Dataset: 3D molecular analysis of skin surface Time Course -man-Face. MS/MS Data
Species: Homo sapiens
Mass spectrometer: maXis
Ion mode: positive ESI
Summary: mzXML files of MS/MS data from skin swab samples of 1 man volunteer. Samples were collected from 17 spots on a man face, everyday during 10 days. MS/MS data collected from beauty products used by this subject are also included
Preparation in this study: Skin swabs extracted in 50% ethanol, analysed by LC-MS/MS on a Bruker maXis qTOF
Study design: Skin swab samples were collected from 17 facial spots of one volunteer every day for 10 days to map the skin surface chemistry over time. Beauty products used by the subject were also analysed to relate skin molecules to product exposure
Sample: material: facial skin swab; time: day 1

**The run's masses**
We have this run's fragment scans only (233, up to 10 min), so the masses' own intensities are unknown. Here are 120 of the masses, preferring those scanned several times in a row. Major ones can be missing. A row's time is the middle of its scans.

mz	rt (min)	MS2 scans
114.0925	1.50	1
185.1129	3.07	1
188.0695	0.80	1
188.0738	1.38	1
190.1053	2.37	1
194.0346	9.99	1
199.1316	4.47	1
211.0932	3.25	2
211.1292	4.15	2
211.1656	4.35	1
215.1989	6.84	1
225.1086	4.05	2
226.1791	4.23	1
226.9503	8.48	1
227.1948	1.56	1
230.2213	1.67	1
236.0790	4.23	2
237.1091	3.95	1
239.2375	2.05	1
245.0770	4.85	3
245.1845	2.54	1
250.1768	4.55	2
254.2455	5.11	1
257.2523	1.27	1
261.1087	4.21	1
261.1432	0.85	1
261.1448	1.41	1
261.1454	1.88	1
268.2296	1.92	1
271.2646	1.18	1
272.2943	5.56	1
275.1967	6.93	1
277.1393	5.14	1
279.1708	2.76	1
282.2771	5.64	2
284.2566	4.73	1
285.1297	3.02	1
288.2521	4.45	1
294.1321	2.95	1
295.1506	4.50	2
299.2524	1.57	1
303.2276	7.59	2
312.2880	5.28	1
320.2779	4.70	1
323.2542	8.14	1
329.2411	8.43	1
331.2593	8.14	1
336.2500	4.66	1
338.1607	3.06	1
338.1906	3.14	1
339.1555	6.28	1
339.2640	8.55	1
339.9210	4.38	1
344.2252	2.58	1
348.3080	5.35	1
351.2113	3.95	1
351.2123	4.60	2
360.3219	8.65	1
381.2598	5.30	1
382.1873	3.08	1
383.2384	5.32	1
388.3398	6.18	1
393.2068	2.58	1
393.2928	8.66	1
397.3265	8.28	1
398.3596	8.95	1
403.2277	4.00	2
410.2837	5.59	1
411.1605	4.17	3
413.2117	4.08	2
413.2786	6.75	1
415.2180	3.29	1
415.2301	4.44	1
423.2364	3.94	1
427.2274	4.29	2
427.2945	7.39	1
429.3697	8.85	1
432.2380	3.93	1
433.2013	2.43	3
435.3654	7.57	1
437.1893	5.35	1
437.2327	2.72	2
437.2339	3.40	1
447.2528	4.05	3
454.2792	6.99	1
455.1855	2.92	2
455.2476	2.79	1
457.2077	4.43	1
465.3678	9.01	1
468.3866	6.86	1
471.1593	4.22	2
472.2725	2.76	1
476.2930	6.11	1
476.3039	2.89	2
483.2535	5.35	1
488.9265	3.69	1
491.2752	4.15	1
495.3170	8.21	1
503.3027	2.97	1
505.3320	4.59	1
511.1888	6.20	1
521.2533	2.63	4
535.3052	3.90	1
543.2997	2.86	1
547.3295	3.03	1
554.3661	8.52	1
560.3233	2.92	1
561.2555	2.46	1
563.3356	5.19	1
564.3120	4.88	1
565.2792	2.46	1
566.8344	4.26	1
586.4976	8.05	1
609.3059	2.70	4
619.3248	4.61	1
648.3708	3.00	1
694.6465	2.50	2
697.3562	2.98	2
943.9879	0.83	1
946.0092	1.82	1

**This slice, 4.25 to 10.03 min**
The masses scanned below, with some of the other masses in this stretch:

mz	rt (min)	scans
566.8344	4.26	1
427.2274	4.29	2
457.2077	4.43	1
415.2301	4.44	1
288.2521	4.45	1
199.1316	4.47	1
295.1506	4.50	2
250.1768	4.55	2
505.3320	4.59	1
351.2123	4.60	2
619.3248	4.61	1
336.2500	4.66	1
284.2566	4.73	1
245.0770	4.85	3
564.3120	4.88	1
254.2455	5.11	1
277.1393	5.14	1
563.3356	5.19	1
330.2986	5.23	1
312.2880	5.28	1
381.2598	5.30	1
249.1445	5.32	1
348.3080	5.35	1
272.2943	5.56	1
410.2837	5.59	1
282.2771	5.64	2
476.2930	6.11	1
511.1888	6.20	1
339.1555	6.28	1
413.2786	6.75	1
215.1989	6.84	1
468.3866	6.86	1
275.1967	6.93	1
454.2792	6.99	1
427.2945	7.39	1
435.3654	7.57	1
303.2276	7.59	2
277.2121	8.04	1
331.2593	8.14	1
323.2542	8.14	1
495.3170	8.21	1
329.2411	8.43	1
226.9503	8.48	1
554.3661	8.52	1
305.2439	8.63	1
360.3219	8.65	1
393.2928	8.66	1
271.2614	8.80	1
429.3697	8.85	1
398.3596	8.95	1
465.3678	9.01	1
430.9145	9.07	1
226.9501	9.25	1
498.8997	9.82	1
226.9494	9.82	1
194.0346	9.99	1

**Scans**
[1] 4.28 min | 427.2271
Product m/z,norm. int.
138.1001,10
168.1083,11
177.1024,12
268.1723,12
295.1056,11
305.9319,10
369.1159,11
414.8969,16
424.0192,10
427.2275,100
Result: Ion formula probably C21H34F2NaO5+. This ion alone may not settle the call.

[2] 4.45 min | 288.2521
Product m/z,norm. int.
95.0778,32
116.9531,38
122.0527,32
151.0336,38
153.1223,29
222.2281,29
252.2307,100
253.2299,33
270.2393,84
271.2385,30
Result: Ion formula probably C16H34NO3+. A better scan would help confirm this. Much of the strong signal is not assigned to this ion.

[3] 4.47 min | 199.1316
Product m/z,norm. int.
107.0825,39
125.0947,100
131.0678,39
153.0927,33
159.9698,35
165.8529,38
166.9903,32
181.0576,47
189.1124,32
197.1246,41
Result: Ion formula probably C11H19O3+. This ion alone may not settle the call. Much of the strong signal is not assigned to this ion.

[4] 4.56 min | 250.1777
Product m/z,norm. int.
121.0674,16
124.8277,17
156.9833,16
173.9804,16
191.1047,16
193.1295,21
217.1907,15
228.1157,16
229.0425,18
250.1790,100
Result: Ion formula probably C13H25NNaO2+. This ion alone may not settle the call. Much of the strong signal is not assigned to this ion.

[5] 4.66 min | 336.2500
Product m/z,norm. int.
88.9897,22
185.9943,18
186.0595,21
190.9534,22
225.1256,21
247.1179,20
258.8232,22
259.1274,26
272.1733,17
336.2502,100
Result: Ion formula probably C18H35NNaO3+. This ion alone may not settle the call. Much of the strong signal is not assigned to this ion.

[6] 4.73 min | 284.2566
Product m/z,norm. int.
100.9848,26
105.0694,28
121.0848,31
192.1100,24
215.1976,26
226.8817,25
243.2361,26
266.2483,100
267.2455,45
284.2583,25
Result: Ion formula probably C17H34NO2+. A better scan would help confirm this.

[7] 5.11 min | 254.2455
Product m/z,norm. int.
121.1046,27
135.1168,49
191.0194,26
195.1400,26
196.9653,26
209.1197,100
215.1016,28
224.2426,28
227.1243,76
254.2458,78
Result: Ion formula probably C16H32NO+. A better scan would help confirm this. Much of the strong signal is not assigned to this ion.

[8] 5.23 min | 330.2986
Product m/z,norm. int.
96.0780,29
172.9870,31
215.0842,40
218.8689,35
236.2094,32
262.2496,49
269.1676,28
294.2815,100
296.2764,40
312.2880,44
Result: Ion formula probably C19H40NO3+. A better scan would help confirm this. Much of the strong signal is not assigned to this ion.

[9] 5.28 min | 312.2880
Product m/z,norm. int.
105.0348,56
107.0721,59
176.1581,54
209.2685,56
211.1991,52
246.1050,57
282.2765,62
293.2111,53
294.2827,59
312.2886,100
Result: Ion formula probably C19H38NO2+. A better scan would help confirm this. Much of the strong signal is not assigned to this ion.

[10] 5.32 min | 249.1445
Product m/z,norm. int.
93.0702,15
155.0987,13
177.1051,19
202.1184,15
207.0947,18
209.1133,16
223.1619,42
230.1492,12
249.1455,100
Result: Ion formula probably C13H22NaO3+. This ion alone may not settle the call.

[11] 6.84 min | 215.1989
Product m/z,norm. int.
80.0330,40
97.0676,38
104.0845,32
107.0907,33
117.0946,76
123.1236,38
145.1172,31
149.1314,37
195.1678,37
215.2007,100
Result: Ion formula probably C13H27O2+. A better scan would help confirm this. Much of the strong signal is not assigned to this ion.

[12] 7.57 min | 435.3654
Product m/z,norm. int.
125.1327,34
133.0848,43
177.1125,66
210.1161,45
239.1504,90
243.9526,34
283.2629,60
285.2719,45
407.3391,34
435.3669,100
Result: Ion formula probably C24H51O6+. A better scan would help confirm this. Much of the strong signal is not assigned to this ion.

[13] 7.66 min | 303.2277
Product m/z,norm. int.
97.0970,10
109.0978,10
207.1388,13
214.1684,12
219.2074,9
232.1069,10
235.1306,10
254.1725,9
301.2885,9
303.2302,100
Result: Ion formula probably C18H32NaO2+. This ion alone may not settle the call.

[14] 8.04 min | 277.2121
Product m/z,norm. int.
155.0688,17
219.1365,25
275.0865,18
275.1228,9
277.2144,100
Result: Ion formula probably C16H30NaO2+. This ion alone may not settle the call.

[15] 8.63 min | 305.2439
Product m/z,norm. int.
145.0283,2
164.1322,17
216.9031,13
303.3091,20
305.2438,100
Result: Ion formula probably C18H34NaO2+. This ion alone may not settle the call.

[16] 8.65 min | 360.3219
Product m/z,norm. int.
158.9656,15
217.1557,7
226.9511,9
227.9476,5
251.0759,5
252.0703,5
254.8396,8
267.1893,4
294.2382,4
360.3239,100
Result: Ion formula probably C22H43NNaO+. This ion alone may not settle the call.

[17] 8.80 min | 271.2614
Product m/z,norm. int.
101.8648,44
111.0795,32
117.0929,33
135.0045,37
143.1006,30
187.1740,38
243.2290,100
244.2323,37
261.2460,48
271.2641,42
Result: Ion formula probably C17H35O2+. A better scan would help confirm this. Much of the strong signal is not assigned to this ion.

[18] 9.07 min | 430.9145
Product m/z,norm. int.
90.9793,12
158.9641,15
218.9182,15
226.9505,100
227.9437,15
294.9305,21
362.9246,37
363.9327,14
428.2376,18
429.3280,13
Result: Reads as salt cluster ion. (p = 0.65)

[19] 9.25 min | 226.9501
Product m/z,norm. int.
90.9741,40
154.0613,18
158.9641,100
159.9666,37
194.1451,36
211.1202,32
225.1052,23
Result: Reads as salt cluster ion. A better scan would help confirm this. (p = 0.89)

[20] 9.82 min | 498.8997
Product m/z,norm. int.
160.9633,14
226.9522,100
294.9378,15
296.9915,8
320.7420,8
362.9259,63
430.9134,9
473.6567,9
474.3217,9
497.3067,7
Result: Reads as salt cluster ion. (p = 0.65)

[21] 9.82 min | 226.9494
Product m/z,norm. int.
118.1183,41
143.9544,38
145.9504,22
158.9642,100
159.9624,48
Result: Reads as salt cluster ion. (p = 0.65)

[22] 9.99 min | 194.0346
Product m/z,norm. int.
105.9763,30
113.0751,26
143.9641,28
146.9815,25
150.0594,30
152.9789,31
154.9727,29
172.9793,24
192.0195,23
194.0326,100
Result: Reads as inorganic or metal-containing ion. (p = 0.65)

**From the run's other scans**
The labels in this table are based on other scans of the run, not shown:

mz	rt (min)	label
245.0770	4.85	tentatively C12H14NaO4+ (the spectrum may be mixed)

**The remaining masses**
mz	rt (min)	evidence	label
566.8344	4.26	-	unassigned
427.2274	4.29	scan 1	tentatively C21H34F2NaO5+
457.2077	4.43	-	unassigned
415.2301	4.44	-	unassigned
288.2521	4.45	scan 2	tentatively C16H34NO3+ (the spectrum may be mixed)
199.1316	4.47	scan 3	tentatively C11H19O3+ (the spectrum may be mixed)
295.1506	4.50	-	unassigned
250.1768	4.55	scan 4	tentatively C13H25NNaO2+ (the spectrum may be mixed)
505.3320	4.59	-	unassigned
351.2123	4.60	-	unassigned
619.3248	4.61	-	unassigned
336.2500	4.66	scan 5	tentatively C18H35NNaO3+ (the spectrum may be mixed)
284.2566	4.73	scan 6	tentatively C17H34NO2+
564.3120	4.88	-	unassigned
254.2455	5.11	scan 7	tentatively C16H32NO+ (the spectrum may be mixed)
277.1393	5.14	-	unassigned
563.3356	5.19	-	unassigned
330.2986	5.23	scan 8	tentatively C19H40NO3+ (the spectrum may be mixed)
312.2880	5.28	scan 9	tentatively C19H38NO2+ (the spectrum may be mixed)
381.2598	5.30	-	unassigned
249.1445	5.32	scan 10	tentatively C13H22NaO3+
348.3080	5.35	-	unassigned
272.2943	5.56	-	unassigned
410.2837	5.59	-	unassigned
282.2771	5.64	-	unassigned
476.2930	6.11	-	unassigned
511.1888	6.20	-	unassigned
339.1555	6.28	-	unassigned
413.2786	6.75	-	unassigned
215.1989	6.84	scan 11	tentatively C13H27O2+ (the spectrum may be mixed)
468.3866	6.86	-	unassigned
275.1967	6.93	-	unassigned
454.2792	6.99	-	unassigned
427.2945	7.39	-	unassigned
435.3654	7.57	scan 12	tentatively C24H51O6+ (the spectrum may be mixed)
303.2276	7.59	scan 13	tentatively C18H32NaO2+
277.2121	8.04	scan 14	tentatively C16H30NaO2+
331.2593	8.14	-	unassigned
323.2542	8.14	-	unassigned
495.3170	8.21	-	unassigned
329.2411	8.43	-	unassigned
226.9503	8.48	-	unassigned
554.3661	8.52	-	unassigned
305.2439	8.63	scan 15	tentatively C18H34NaO2+
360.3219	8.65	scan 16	tentatively C22H43NNaO+
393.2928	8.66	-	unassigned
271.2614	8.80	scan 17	tentatively C17H35O2+ (the spectrum may be mixed)
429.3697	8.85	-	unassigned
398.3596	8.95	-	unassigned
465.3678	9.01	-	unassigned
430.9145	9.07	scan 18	probably a salt cluster ion
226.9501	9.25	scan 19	probably a salt cluster ion
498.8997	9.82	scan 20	probably a salt cluster ion
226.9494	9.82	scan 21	probably a salt cluster ion
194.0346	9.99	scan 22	probably an inorganic or metal-containing ion